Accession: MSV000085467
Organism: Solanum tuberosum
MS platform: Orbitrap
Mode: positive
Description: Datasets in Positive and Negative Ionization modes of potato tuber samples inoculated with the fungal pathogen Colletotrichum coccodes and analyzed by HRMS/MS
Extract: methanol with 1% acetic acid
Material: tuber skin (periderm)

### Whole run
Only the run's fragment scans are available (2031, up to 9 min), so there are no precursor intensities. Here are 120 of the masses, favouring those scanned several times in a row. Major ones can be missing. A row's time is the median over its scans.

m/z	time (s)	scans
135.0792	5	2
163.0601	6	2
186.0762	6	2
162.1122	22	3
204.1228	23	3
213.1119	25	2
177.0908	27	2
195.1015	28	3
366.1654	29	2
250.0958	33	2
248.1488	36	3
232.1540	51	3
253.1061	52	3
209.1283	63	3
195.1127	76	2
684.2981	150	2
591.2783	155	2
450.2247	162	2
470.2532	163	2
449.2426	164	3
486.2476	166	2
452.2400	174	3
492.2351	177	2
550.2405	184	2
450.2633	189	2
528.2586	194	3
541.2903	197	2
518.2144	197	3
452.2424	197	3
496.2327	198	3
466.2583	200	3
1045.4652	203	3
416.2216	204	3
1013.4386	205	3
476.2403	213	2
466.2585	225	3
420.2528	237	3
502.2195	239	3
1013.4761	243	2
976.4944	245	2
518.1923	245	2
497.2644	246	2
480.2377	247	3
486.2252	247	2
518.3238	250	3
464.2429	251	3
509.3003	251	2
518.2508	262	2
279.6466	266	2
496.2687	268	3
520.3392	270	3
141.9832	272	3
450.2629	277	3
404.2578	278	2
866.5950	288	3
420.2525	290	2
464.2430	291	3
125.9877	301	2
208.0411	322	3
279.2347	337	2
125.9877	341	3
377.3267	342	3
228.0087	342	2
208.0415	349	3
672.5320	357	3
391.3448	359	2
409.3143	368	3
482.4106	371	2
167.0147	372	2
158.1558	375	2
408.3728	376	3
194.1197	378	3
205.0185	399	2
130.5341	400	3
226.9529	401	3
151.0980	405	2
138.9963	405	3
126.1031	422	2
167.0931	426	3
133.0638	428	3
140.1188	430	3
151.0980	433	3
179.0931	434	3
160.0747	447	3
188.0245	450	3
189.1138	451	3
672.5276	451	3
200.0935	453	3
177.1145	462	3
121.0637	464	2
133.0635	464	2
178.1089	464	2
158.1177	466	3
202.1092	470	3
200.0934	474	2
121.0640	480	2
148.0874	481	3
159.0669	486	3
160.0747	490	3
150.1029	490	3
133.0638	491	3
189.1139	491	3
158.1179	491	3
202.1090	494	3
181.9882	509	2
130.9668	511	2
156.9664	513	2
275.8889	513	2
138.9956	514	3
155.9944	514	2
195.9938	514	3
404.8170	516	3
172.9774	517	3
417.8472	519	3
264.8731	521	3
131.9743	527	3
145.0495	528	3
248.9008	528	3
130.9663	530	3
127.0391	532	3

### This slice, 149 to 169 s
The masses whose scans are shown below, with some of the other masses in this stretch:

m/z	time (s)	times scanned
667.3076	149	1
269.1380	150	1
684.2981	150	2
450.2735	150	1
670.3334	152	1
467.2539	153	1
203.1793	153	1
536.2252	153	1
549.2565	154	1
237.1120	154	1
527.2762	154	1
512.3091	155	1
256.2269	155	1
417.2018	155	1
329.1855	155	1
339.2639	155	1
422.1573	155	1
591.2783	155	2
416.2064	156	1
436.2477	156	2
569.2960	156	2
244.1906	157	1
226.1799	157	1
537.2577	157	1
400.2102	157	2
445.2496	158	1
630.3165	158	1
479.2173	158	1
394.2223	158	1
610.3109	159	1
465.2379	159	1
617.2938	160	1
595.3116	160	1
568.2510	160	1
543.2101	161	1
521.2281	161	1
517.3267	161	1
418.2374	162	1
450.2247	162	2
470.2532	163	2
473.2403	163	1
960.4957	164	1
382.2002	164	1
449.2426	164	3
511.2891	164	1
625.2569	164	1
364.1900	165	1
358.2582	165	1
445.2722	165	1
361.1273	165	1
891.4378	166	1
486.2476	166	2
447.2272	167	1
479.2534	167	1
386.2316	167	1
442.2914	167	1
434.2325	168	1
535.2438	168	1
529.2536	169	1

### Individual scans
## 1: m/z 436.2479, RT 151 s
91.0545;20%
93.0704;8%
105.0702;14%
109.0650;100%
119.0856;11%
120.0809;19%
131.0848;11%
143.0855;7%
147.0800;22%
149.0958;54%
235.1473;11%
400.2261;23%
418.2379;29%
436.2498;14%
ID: The ion is C27H34NO4+.
Fragment ions:
91.0545: C7H7+
93.0704: C7H9+
105.0702: C8H9+
109.0650: C7H9O+
119.0856: C9H11+
120.0809: C8H10N+
143.0855: C11H11+
147.0800: C10H11O+
149.0958: C10H13O+
418.2379: C27H32NO3+ (H2O lost)
436.2498: C27H34NO4+ precursor

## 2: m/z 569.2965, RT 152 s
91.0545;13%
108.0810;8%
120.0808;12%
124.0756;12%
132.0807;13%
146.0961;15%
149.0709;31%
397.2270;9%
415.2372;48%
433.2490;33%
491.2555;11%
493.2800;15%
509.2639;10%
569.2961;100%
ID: Small ions: 146.0961 C10H12N+, 132.0807 C9H10N+, 120.0808 C8H10N+, 108.0810 C7H10N+, 91.0545 C7H7+. No confident formula. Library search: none.

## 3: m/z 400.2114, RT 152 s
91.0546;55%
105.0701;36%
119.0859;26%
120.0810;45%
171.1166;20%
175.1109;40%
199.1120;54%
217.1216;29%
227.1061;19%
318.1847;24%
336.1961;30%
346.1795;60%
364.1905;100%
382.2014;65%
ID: The ion is C23H30NO5+.
Fragment ions:
91.0546: C7H7+
105.0701: C8H9+
119.0859: C9H11+
120.0810: C8H10N+
171.1166: C13H15+
199.1120: C14H15O+
318.1847: C22H24NO+
336.1961: C22H26NO2+ (CH2O2 + H2O lost)
346.1795: C23H24NO2+ (3 H2O lost)
364.1905: C23H26NO3+ (2 H2O lost)
382.2014: C23H28NO4+ (H2O lost)

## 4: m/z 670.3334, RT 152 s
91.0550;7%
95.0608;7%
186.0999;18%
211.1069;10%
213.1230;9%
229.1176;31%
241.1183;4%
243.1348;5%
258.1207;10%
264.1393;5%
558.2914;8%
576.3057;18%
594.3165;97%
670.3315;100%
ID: Small ions: 95.0608 C5H7N2+, 91.0550 C7H7+. No confident formula. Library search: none.

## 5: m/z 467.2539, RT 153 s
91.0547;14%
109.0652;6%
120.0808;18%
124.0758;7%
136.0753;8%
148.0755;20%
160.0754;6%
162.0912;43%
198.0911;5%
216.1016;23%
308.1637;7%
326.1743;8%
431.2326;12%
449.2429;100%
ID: Ion C27H35N2O5+, likely [M+H]+ of C27H34N2O5; structure open.
Fragment ions:
91.0547: C7H7+
109.0652: C7H9O+
120.0808: C8H10N+
124.0758: C7H10NO+
136.0753: C8H10NO+
148.0755: C9H10NO+
160.0754: C10H10NO+
162.0912: C10H12NO+
198.0911: C13H12NO+
216.1016: C13H14NO2+
431.2326: C27H31N2O3+ (2 H2O lost)
449.2429: C27H33N2O4+ (H2O lost)

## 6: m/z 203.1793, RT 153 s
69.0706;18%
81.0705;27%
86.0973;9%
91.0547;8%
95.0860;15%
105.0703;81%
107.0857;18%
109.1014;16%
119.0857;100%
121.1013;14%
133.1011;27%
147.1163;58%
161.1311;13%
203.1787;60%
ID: The ion is C15H23+.
Fragment ions:
69.0706: C5H9+
81.0705: C6H9+
91.0547: C7H7+
95.0860: C7H11+
105.0703: C8H9+ (C7H14 lost)
107.0857: C8H11+ (C7H12 lost)
109.1014: C8H13+ (C7H10 lost)
119.0857: C9H11+ (C6H12 lost)
121.1013: C9H13+ (C6H10 lost)
133.1011: C10H13+ (C5H10 lost)
147.1163: C11H15+ (C4H8 lost)
203.1787: C15H23+ precursor

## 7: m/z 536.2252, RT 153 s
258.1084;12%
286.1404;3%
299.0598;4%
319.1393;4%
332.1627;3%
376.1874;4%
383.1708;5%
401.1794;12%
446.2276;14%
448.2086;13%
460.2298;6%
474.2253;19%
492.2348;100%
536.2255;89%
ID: Ion C28H35NNaO8+, likely [M+Na]+ of C28H35NO8; structure open.
Fragment ions:
383.1708: C19H27O8+
474.2253: C27H33NNaO5+ (CH2O3 lost)
492.2348: C27H35NNaO6+ (CO2 lost)
536.2255: C28H35NNaO8+ precursor
Candidates for C28H35NO8 [M+Na]+, with the chance of each:
CC1CC=CC2C(O)C(C)(O)C(C)C3C(Cc4ccccc4)NC(=O)C23OC(=O)OC=CC(C)(O)C1=O (in silico) (0.10)
other (0.90)

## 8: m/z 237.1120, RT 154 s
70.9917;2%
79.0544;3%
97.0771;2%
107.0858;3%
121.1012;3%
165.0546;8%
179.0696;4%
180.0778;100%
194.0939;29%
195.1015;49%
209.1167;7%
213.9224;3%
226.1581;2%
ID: The ion is C13H17O4+.
Fragment ions:
165.0546: C9H9O3+ (C4H8O lost)
180.0778: C10H12O3+•
194.0939: C11H14O3+•
195.1015: C11H15O3+ (C2H2O lost)

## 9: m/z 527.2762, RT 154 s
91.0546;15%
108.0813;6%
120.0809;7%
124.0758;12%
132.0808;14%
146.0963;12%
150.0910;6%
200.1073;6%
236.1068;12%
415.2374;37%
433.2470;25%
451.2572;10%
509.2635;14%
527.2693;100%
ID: Small ions: 146.0963 C10H12N+, 132.0808 C9H10N+, 124.0758 C7H10NO+, 120.0809 C8H10N+, 108.0813 C7H10N+, 91.0546 C7H7+. Candidate ion formulas, none certain: C29H39N2O7+ 0.33. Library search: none.

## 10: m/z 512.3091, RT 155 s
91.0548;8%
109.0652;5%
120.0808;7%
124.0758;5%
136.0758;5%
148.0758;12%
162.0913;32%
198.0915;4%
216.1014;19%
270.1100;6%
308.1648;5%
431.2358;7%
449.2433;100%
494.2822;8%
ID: Small ions: 124.0758 C7H10NO+, 120.0808 C8H10N+, 91.0548 C7H7+. No confident formula. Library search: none.

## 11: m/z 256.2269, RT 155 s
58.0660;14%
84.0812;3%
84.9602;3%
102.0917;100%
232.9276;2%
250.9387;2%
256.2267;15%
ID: Ion C15H30NO2+, likely [M+H]+ of C15H29NO2; structure open. Likely class: Organooxygen compounds.
Fragment ions:
58.0660: C3H8N+
102.0917: C5H12NO+
256.2267: C15H30NO2+ precursor
Candidates for C15H29NO2 [M+H]+, with the chance of each:
CN(C)CC1COC2(CCC(C(C)(C)C)CC2)O1 (0.18)
CCNCC1COC2(CCC(C(C)(C)C)CC2)O1 (0.16)
other (0.66)

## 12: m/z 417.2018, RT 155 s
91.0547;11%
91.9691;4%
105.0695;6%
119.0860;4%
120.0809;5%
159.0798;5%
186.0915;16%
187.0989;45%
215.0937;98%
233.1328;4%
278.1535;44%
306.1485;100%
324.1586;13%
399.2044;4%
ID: Best ion formula, uncertain: C22H29N2O6+. Another ion of the same compound would help confirm this.
Fragment ions:
91.0547: C7H7+
105.0695: C8H9+
120.0809: C8H10N+
186.0915: C12H12NO+
187.0989: C12H13NO+•
215.0937: C13H13NO2+•
233.1328: C18H17+
278.1535: C19H20NO+
306.1485: C20H20NO2+
324.1586: C17H24O6+•

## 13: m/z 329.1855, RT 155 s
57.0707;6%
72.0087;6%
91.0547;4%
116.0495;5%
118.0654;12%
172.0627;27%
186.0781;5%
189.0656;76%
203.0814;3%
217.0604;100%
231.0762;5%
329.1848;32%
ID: Ion C19H25N2O3+, likely [M+H]+ of C19H24N2O3; structure open.
Fragment ions:
57.0707: C4H9+
72.0087: C2H2NO2+
116.0495: C8H6N+
118.0654: C8H8N+
172.0627: C10H8N2O+•
189.0656: C10H9N2O2+
217.0604: C11H9N2O3+
231.0762: C12H11N2O3+ (C7H14 lost)
329.1848: C19H25N2O3+ precursor

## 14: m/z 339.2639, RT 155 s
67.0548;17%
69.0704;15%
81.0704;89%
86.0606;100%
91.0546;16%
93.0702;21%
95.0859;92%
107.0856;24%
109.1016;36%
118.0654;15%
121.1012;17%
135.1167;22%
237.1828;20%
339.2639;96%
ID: Best ion formula, uncertain: C19H35N2O3+.
Fragment ions:
67.0548: C5H7+
69.0704: C5H9+
81.0704: C6H9+
86.0606: C4H8NO+
91.0546: C7H7+
93.0702: C7H9+
95.0859: C7H11+
107.0856: C8H11+
109.1016: C8H13+
118.0654: C8H8N+
121.1012: C9H13+
135.1167: C10H15+
339.2639: C19H35N2O3+ precursor

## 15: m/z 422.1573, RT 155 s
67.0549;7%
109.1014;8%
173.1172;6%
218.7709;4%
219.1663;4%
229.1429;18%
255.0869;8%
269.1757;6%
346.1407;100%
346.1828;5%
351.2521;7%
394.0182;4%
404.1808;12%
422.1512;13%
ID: Best ion formula, uncertain: C22H25NNaO6+.
Fragment ions:
67.0549: C5H7+
109.1014: C8H13+
173.1172: C9H17O3+
255.0869: C12H15O6+
346.1407: C20H21NNaO3+ (C2H4O3 lost)

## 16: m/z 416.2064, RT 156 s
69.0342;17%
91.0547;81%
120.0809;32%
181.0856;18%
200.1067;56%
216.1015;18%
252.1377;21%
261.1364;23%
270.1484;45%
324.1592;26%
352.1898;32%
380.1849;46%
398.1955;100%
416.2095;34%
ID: Ion C23H30NO6+, likely [M+H]+ of C23H29NO6; structure open.
Fragment ions:
69.0342: C4H5O+
91.0547: C7H7+
120.0809: C8H10N+
181.0856: C10H13O3+
200.1067: C13H14NO+
216.1015: C13H14NO2+
261.1364: C15H19NO3+•
270.1484: C17H20NO2+
324.1592: C20H22NO3+ (C3H8O3 lost)
352.1898: C19H28O6+•
398.1955: C23H28NO5+ (H2O lost)
416.2095: C23H30NO6+ precursor

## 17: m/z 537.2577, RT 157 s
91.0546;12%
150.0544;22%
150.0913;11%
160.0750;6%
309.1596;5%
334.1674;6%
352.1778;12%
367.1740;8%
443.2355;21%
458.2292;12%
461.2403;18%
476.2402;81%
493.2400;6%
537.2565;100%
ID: Small ions: 91.0546 C7H7+. No confident formula. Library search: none.

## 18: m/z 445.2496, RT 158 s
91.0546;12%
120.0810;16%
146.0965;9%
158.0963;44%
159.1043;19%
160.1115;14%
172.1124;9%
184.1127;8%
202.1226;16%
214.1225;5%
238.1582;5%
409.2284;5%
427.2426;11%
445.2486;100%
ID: Ion C28H33N2O3+, likely [M+H]+ of C28H32N2O3; structure open.
Fragment ions:
91.0546: C7H7+
120.0810: C8H10N+
146.0965: C10H12N+
158.0963: C11H12N+
159.1043: C11H13N+•
160.1115: C11H14N+
172.1124: C12H14N+
184.1127: C13H14N+
202.1226: C13H16NO+
214.1225: C14H16NO+
409.2284: C28H29N2O+ (2 H2O lost)
445.2486: C28H33N2O3+ precursor

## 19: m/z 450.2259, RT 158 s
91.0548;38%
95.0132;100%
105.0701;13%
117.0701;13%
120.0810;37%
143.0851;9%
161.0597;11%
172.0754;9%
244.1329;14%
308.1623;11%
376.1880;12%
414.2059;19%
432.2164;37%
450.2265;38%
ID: Best ion formula, uncertain: C27H32NO5+.
Fragment ions:
91.0548: C7H7+
95.0132: C5H3O2+
105.0701: C8H9+
117.0701: C9H9+
120.0810: C8H10N+
143.0851: C11H11+
161.0597: C10H9O2+
172.0754: C11H10NO+
244.1329: C15H18NO2+
308.1623: C17H24O5+•
414.2059: C27H28NO3+ (2 H2O lost)
432.2164: C27H30NO4+ (H2O lost)
450.2265: C27H32NO5+ precursor

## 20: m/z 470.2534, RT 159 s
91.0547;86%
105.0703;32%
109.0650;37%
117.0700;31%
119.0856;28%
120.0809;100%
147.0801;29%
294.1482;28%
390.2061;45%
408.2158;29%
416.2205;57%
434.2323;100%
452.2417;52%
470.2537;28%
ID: Ion C27H36NO6+, likely [M+H]+ of C27H35NO6; structure open.
Fragment ions:
91.0547: C7H7+
105.0703: C8H9+
109.0650: C7H9O+
117.0700: C9H9+
119.0856: C9H11+
120.0809: C8H10N+
147.0801: C10H11O+
390.2061: C25H28NO3+
416.2205: C24H32O6+•
434.2323: C27H32NO4+ (2 H2O lost)
470.2537: C27H36NO6+ precursor
Candidates for C27H35NO6 [M+H]+, with the chance of each:
CC(CC=CC1C2OC2(C)C(C)C2C(Cc3ccccc3)NC(=O)C12O)C(=O)C(C)(O)CC=O (in silico) (0.12)
other (0.88)

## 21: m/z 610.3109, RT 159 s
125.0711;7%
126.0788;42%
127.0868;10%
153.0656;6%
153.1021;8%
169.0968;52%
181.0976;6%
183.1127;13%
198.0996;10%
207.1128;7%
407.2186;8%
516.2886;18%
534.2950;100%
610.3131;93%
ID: Small ions: 127.0868 C6H11N2O+, 125.0711 C6H9N2O+. No confident formula. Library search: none.

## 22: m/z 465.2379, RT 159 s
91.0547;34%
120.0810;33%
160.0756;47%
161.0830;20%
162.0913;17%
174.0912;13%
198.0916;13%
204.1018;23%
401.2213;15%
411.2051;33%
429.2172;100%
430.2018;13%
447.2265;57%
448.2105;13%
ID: Ion C27H33N2O5+, likely [M+H]+ of C27H32N2O5; structure open.
Fragment ions:
91.0547: C7H7+
120.0810: C8H10N+
160.0756: C10H10NO+
161.0830: C10H11NO+•
162.0913: C10H12NO+
174.0912: C11H12NO+
198.0916: C13H12NO+
204.1018: C12H14NO2+
401.2213: C23H31NO5+•
411.2051: C24H29NO5+•
429.2172: C27H29N2O3+ (2 H2O lost)
430.2018: C27H28NO4+ (H2O + NH3 lost)

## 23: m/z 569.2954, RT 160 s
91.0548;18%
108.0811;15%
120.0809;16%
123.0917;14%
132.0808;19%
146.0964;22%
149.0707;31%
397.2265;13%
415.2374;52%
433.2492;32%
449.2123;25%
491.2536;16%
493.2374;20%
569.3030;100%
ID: Small ions: 146.0964 C10H12N+, 132.0808 C9H10N+, 123.0917 C7H11N2+, 120.0809 C8H10N+, 108.0811 C7H10N+, 91.0548 C7H7+. No confident formula. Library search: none.

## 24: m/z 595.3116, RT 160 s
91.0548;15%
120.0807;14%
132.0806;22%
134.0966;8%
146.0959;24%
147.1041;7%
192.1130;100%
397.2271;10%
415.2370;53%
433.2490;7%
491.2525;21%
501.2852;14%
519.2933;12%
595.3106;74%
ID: Small ions: 134.0966 C9H12N+, 132.0806 C9H10N+, 120.0807 C8H10N+, 91.0548 C7H7+. No confident formula. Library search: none.

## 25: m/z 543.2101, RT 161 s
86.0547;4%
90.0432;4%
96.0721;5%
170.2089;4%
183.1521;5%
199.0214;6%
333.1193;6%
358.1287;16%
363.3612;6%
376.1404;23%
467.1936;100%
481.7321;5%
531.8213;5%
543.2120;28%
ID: Candidate ion formulas, none certain: C29H32N2NaO7+ 0.32. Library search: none.

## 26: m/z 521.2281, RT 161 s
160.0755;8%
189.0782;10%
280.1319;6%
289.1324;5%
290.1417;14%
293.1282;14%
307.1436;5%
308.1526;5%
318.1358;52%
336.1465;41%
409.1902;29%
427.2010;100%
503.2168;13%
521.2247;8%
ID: Candidate ion formulas, none certain: C29H33N2O7+ 0.62. If right, neutral C29H32N2O7, [M+H]+. If C29H33N2O7+: peaks explained: 503.2168 C29H31N2O6+, 427.2010 C27H27N2O3+, 307.1436 C19H19N2O2+, 293.1282 C18H17N2O2+, 160.0755 C10H10NO+. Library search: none.

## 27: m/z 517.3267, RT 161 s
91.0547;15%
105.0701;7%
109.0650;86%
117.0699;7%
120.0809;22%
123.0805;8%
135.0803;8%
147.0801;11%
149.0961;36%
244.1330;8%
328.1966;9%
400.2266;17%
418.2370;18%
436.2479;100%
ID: Ion C29H45N2O6+, likely [M+NH4]+ of C29H41NO6; structure open.
Fragment ions:
91.0547: C7H7+
105.0701: C8H9+
109.0650: C7H9O+
117.0699: C9H9+
120.0809: C8H10N+
123.0805: C8H11O+
135.0803: C9H11O+
147.0801: C10H11O+
149.0961: C10H13O+
244.1330: C15H18NO2+
400.2266: C27H30NO2+
418.2370: C27H32NO3+
436.2479: C27H34NO4+

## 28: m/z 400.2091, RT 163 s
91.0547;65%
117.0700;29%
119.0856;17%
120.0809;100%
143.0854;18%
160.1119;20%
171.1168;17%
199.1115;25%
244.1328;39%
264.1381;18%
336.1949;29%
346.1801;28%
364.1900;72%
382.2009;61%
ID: Ion C23H30NO5+, likely [M+H]+ of C23H29NO5; structure open.
Fragment ions:
91.0547: C7H7+
117.0700: C9H9+
119.0856: C9H11+
120.0809: C8H10N+
143.0854: C11H11+
160.1119: C11H14N+
171.1168: C13H15+
199.1115: C14H15O+
244.1328: C15H18NO2+
264.1381: C18H18NO+
336.1949: C19H28O5+•
346.1801: C23H24NO2+ (3 H2O lost)
382.2009: C23H28NO4+ (H2O lost)

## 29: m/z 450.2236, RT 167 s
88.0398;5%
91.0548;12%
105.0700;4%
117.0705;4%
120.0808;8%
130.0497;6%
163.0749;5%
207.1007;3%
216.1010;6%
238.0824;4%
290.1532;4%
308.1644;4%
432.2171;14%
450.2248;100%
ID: Small ions: 130.0497 C5H8NO3+, 120.0808 C8H10N+, 117.0705 C9H9+, 105.0700 C8H9+, 91.0548 C7H7+, 88.0398 C3H6NO2+. No confident formula. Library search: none.

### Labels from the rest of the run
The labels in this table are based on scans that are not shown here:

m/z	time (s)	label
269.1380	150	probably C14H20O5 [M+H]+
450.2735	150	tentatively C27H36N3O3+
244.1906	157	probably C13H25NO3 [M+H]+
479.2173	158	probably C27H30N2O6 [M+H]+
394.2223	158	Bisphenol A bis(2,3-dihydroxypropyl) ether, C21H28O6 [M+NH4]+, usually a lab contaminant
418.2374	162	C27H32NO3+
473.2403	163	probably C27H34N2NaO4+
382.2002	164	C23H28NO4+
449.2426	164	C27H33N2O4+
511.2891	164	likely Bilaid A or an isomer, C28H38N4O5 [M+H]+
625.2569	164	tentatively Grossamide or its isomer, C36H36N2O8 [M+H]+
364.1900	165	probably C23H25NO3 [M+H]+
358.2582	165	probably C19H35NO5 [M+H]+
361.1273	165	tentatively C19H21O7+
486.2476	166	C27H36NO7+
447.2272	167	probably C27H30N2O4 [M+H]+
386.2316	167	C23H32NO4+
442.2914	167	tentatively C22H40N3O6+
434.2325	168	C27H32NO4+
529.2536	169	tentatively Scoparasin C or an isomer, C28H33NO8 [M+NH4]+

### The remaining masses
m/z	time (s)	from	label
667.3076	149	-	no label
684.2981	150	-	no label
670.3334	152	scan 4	no label
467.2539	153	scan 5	probably C27H34N2O5 [M+H]+
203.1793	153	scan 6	C15H23+
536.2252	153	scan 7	probably C28H35NO8 [M+Na]+
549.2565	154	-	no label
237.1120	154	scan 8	C13H17O4+
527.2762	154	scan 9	no label
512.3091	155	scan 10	no label
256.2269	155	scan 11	probably C15H29NO2 [M+H]+
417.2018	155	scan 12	tentatively C22H29N2O6+
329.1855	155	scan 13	probably C19H24N2O3 [M+H]+
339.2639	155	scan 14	tentatively C19H35N2O3+
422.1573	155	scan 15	tentatively C22H25NNaO6+
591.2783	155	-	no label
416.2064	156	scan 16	probably C23H29NO6 [M+H]+
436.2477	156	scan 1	C27H34NO4+
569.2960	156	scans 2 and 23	no label
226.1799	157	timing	probably [M+H-H2O]+ of the molecule that gives 244.1906 (C13H25NO3)
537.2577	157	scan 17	no label
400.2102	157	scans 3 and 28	probably C23H29NO5 [M+H]+
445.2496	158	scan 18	probably C28H32N2O3 [M+H]+
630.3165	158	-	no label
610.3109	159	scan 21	no label
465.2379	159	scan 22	probably C27H32N2O5 [M+H]+
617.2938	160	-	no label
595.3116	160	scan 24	no label
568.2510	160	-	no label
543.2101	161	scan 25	no label
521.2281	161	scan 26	no label
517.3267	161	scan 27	probably C29H41NO6 [M+NH4]+
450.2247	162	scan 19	tentatively C27H32NO5+
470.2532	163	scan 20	probably C27H35NO6 [M+H]+
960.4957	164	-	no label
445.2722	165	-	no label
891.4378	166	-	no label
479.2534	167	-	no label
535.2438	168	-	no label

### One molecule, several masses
- At 157 s, 2 masses probably come from one molecule, C13H25NO3: 244.1906 [M+H]+ and 226.1799 [M+H-H2O]+.